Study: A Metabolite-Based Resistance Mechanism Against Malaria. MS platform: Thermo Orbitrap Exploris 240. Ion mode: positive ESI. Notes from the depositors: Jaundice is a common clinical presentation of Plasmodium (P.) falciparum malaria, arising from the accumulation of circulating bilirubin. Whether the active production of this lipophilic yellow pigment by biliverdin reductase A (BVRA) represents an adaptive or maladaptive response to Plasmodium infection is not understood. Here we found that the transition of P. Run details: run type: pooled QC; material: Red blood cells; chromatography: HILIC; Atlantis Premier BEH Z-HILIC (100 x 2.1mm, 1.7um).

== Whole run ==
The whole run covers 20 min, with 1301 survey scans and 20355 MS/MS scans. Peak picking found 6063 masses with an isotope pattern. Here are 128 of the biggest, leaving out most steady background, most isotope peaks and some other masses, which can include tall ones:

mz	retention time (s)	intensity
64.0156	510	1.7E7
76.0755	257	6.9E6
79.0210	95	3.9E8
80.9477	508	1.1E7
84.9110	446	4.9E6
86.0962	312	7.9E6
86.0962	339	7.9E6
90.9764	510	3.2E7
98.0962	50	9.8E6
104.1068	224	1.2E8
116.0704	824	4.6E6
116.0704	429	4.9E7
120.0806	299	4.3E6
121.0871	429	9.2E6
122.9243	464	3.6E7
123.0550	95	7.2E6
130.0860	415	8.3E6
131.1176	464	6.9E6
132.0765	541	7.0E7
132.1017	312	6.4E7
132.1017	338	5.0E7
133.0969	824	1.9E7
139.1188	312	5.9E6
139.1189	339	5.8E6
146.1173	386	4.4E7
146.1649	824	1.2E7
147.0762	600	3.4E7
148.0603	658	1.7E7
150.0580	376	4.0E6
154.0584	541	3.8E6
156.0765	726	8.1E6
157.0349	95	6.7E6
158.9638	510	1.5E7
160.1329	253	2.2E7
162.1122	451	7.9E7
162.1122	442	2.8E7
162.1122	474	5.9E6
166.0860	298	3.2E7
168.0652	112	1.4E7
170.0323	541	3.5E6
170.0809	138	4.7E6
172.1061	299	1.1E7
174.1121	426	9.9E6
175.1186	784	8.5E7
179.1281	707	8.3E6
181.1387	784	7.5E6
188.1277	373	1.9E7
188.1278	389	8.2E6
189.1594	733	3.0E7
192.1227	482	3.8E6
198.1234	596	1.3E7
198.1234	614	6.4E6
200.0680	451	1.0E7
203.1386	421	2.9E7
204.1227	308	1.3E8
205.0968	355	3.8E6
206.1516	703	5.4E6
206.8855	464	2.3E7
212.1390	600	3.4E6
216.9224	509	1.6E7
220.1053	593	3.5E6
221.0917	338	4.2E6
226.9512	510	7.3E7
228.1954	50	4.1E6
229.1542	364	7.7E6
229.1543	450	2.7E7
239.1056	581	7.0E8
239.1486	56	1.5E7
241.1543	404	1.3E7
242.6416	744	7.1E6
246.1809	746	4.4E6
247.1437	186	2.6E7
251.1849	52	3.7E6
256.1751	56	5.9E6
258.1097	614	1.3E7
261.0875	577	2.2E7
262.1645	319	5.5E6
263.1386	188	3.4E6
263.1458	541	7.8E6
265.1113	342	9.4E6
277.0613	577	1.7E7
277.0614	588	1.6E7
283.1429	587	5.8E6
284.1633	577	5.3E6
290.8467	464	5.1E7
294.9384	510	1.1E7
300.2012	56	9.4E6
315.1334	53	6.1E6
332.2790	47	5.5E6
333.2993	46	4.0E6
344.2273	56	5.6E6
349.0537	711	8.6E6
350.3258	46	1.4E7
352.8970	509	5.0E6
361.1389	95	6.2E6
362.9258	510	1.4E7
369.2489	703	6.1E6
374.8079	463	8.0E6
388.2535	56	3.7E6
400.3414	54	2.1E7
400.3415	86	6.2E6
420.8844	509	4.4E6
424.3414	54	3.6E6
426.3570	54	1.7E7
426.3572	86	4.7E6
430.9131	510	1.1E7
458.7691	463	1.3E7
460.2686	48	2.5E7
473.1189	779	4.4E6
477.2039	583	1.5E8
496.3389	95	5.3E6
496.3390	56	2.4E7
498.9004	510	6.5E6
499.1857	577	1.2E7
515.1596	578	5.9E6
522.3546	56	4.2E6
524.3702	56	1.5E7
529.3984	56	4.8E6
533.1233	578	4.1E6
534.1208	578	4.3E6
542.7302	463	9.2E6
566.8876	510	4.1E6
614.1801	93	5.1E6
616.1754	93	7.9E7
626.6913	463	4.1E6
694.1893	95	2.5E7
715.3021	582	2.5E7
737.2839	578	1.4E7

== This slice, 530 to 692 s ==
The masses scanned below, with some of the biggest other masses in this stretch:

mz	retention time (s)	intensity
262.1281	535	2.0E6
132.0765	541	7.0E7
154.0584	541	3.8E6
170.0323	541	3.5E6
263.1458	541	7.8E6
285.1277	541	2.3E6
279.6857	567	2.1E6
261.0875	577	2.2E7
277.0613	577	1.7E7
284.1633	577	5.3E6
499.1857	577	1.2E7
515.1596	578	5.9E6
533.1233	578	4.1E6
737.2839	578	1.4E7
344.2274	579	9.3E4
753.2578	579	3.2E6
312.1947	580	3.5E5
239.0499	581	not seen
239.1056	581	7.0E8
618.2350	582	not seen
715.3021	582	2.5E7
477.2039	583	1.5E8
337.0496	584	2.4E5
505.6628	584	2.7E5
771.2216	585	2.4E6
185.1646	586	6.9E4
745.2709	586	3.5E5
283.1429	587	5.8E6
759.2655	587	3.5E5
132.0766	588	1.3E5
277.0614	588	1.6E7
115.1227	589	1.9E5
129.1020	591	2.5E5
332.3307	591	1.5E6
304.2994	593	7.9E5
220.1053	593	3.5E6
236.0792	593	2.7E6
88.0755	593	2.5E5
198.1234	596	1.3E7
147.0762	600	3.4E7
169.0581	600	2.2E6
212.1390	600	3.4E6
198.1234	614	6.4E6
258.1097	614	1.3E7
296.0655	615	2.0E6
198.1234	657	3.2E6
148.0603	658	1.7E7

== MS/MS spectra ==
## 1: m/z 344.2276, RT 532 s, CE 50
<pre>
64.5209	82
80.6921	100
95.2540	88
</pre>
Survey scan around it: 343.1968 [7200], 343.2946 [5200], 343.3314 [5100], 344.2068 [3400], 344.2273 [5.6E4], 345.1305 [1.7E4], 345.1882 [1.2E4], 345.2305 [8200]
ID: Best ion formula, uncertain: C14H34NO8+. A better scan would help confirm this. Much of the strong signal is not assigned to this ion.

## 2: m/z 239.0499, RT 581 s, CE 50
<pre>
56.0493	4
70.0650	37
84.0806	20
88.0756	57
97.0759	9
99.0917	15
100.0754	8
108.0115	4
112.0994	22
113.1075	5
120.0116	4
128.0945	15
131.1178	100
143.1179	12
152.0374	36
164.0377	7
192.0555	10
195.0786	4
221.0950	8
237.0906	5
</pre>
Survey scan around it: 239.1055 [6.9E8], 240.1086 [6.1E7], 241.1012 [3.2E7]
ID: No confident match or formula.

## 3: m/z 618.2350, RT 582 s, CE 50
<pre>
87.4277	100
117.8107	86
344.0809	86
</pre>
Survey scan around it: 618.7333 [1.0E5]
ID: Reads as multiply charged ion. Another ion of the same compound would help confirm this. (p = 0.90)

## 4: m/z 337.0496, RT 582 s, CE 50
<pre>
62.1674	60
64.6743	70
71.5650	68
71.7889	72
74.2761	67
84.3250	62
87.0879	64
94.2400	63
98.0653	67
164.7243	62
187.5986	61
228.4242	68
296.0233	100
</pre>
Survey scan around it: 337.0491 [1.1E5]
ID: Best ion formula, uncertain: C20H11ClN2Na+. Another ion of the same compound would help confirm this. Much of the strong signal is not assigned to this ion.

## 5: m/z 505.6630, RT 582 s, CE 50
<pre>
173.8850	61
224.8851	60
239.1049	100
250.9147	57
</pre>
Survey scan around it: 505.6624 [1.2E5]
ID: Reads as inorganic or metal-containing ion. (p = 0.65)

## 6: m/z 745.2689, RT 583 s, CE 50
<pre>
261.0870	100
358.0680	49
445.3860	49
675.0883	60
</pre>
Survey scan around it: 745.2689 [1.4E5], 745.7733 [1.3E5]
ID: Reads as multiply charged ion. Another ion of the same compound would help confirm this. (p = 0.90)

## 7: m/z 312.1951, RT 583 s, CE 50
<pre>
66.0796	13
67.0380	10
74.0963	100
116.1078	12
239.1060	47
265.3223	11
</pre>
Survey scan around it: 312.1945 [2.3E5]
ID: Ion C20H26NO2+, likely [M+H]+ of C20H25NO2; structure open. (p = 0.74). Class: Benzene and substituted derivatives.
Possible structures for C20H25NO2 [M+H]+ (probability):
Adiphenine, CCN(CC)CCOC(=O)C(c1ccccc1)c1ccccc1, p=0.42
something else, p=0.58
Peak formulas, by exact mass:
239.1060 C16H15O2+
116.1078 C6H14NO+
74.0963 C4H12N+

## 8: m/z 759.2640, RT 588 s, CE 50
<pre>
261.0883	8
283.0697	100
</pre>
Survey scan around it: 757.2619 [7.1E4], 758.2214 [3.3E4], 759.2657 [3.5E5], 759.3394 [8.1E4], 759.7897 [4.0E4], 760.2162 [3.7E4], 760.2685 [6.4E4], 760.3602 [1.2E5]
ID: Unassigned.

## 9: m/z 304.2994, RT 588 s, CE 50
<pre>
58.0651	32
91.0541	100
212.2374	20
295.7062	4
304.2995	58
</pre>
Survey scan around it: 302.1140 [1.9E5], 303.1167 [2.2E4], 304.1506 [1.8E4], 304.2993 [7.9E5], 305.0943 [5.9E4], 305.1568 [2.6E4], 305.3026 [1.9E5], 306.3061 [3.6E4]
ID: Composition C21H38N+; not identified further. (p = 1.00). Class: Benzene and substituted derivatives.
Peak formulas, by exact mass:
304.2995 C21H38N+ (precursor)
212.2374 C14H30N+
91.0541 C7H7+
58.0651 C3H8N+

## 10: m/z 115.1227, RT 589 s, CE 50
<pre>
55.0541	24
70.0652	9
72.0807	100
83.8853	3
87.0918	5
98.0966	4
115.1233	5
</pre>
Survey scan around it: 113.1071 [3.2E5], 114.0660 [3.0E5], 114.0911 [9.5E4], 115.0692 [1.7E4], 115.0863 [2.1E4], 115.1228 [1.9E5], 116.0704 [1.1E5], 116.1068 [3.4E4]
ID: Ion C6H15N2+, likely [M+H]+ of C6H14N2; structure open. (p = 0.74).
Possible structures for C6H14N2 [M+H]+ (probability):
2,4,5-trimethylimidazolidine, CC1NC(C)C(C)N1, p=0.05
2-methyl-1,3-diazepane, CC1NCCCCN1, p=0.04
N'-ethenylbutane-1,4-diamine, C=CNCCCCN, p=0.04
2-(aziridin-1-yl)-2-methylpropan-1-amine, CC(C)(CN)N1CC1, p=0.03
something else, p=0.84
Peak formulas, by exact mass:
115.1233 C6H15N2+ (precursor)
98.0966 C6H12N+
87.0918 C4H11N2+
72.0807 C4H10N+
70.0652 C4H8N+
55.0541 C4H7+

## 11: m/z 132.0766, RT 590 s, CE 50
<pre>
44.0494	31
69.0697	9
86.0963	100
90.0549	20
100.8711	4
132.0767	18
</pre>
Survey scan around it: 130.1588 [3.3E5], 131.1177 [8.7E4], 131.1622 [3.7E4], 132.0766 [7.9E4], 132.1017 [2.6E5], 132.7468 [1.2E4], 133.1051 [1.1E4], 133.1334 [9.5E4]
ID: Composition C4H10N3O2+; not identified further. Much of the strong signal is not assigned to this ion. The spectrum may be mixed.

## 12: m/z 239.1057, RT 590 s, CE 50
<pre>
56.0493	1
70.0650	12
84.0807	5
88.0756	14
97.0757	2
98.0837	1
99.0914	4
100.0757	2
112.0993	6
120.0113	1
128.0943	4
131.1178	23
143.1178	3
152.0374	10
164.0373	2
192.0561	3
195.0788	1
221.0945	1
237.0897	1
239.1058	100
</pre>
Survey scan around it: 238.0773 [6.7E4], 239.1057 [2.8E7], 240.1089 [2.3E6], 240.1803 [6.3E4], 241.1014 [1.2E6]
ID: [M+H]+ of 4-(2-Hydroxyethyl)-1-piperazineethanesulfonic acid (C8H18N2O4S); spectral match. O=S(=O)([O-])CCN1CC[NH+](CCO)CC1. Class: Diazinanes.
Peak formulas, by exact mass:
239.1058 C8H19N2O4S+ (precursor)
221.0945 C8H17N2O3S+
195.0788 C6H15N2O3S+
164.0373 C5H10NO3S+
152.0374 C4H10NO3S+
143.1178 C7H15N2O+
131.1178 C6H15N2O+
100.0757 C5H10NO+
99.0914 C5H11N2+
97.0757 C5H9N2+
88.0756 C4H10NO+
84.0807 C5H10N+
70.0650 C4H8N+

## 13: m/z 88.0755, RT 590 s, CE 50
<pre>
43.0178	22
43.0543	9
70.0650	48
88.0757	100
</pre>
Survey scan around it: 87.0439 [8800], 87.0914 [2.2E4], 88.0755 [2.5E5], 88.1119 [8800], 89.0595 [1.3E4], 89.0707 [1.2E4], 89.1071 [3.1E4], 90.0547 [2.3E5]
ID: Composition C4H10NO+; not identified further. Possibly formed in the source. (p = 1.00).
Peak formulas, by exact mass:
88.0757 C4H10NO+ (precursor)
70.0650 C4H8N+
43.0543 C3H7+
43.0178 C2H3O+

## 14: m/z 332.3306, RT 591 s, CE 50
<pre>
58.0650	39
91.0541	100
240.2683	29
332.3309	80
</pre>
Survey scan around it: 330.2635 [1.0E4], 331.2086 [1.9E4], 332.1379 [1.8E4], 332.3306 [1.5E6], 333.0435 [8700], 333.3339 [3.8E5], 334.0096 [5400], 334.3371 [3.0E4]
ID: Composition C23H42N+; not identified further. (p = 1.00). Class: Benzene and substituted derivatives.
Peak formulas, by exact mass:
332.3309 C23H42N+ (precursor)
240.2683 C16H34N+
91.0541 C7H7+
58.0650 C3H8N+

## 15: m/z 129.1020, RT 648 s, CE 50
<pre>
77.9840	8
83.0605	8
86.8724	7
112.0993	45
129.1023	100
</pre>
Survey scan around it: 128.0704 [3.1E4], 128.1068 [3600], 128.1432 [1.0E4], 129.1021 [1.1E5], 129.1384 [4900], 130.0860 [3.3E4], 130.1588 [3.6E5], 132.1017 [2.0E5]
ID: Ion C6H13N2O+, likely [M+H]+ of C6H12N2O; structure open. (p = 0.72).
Possible structures for C6H12N2O [M+H]+ (probability):
N-(3,4,5,6-tetrahydro-2H-azepin-7-yl)hydroxylamine, ONC1=NCCCCC1, p=0.37
something else, p=0.63
Peak formulas, by exact mass:
129.1023 C6H13N2O+ (precursor)
83.0605 C4H7N2+

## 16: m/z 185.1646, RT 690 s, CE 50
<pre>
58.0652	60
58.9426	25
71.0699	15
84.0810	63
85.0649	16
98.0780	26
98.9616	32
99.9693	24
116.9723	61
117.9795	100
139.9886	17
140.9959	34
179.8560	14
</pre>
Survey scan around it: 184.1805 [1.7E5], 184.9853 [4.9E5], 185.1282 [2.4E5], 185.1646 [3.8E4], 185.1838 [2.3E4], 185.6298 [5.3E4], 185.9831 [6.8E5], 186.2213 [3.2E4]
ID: Best ion formula, uncertain: C10H21N2O+. Much of the strong signal is not assigned to this ion. The spectrum may be mixed.

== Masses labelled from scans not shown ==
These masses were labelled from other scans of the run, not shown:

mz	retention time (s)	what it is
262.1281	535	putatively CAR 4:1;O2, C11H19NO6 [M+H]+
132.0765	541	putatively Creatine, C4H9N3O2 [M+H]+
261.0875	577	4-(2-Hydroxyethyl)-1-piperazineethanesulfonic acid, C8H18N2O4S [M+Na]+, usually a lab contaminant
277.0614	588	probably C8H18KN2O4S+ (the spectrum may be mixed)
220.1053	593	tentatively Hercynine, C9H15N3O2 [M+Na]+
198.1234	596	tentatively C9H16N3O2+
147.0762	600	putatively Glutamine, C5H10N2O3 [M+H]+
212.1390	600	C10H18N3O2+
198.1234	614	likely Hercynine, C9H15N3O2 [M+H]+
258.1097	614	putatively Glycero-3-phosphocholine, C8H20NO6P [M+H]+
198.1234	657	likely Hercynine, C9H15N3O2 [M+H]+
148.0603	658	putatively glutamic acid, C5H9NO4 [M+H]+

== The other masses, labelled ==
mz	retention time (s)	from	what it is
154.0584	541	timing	probably [M+Na]+ of the molecule that gives 132.0765 (putatively Creatine)
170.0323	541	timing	probably [M+K]+ of the molecule that gives 132.0765 (putatively Creatine)
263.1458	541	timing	probably [2M+H]+ of the molecule that gives 132.0765 (putatively Creatine)
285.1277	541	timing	probably [2M+Na]+ of the molecule that gives 132.0765 (putatively Creatine)
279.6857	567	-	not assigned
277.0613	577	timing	probably [M+K]+ of the molecule that gives 261.0875 (C8H18N2O4S), usually a lab contaminant
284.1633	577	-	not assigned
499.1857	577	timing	probably [2M+Na]+ of the molecule that gives 261.0875 (C8H18N2O4S), usually a lab contaminant
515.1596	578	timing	probably [2M+K]+ of the molecule that gives 261.0875 (C8H18N2O4S), usually a lab contaminant
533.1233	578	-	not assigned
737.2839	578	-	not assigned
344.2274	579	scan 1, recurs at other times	tentatively C14H34NO8+ (the spectrum may be mixed) (perhaps background, or a peak's tail)
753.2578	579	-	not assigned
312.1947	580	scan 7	probably C20H25NO2 [M+H]+
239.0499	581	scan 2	not assigned
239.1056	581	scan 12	putatively 4-(2-Hydroxyethyl)-1-piperazineethanesulfonic acid, C8H18N2O4S [M+H]+, usually a lab contaminant
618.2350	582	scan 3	probably a multiply charged ion (not in the survey scan, so doubtful)
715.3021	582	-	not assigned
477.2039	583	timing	probably [2M+H]+ of the molecule that gives 239.1056 (C8H18N2O4S), usually a lab contaminant
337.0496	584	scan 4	tentatively C20H11ClN2Na+ (the spectrum may be mixed)
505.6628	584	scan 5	probably an inorganic or metal-containing ion
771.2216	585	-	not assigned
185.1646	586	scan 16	tentatively C10H21N2O+ (the spectrum may be mixed)
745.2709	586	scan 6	probably a multiply charged ion
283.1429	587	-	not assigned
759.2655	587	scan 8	not assigned
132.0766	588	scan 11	probably C4H10N3O2+ (the spectrum may be mixed)
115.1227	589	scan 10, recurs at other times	probably C6H14N2 [M+H]+ (perhaps background, or a peak's tail)
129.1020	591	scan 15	probably C6H12N2O [M+H]+
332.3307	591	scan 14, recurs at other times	C23H42N+ (perhaps background, or a peak's tail)
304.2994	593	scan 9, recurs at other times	C21H38N+ (perhaps background, or a peak's tail)
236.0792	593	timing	probably [M+K]+ of the molecule that gives 220.1053 (tentatively Hercynine)
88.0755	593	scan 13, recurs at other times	C4H10NO+ (perhaps background, or a peak's tail)
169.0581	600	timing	probably [M+Na]+ of the molecule that gives 147.0762 (putatively Glutamine)
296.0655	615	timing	probably [M+K]+ of the molecule that gives 258.1097 (putatively Glycero-3-phosphocholine)

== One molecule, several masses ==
- At 541 s, 5 masses probably come from one molecule, putatively Creatine (C4H9N3O2): 132.0765 [M+H]+, 154.0584 [M+Na]+, 170.0323 [M+K]+, 263.1458 [2M+H]+ and 285.1277 [2M+Na]+.
- At 577 s, 4 masses probably come from one molecule, 4-(2-Hydroxyethyl)-1-piperazineethanesulfonic acid (C8H18N2O4S), usually a lab contaminant: 261.0875 [M+Na]+, 277.0613 [M+K]+, 499.1857 [2M+Na]+ and 515.1596 [2M+K]+.
- At 581 s, 2 masses probably come from one molecule, putatively 4-(2-Hydroxyethyl)-1-piperazineethanesulfonic acid (C8H18N2O4S), usually a lab contaminant: 239.1056 [M+H]+ and 477.2039 [2M+H]+.
- At 593 s, 2 masses probably come from one molecule, tentatively Hercynine (C9H15N3O2): 220.1053 [M+Na]+ and 236.0792 [M+K]+.
- At 600 s, 2 masses probably come from one molecule, putatively Glutamine (C5H10N2O3): 147.0762 [M+H]+ and 169.0581 [M+Na]+.
- At 614 s, 2 masses probably come from one molecule, putatively Glycero-3-phosphocholine (C8H20NO6P): 258.1097 [M+H]+ and 296.0655 [M+K]+.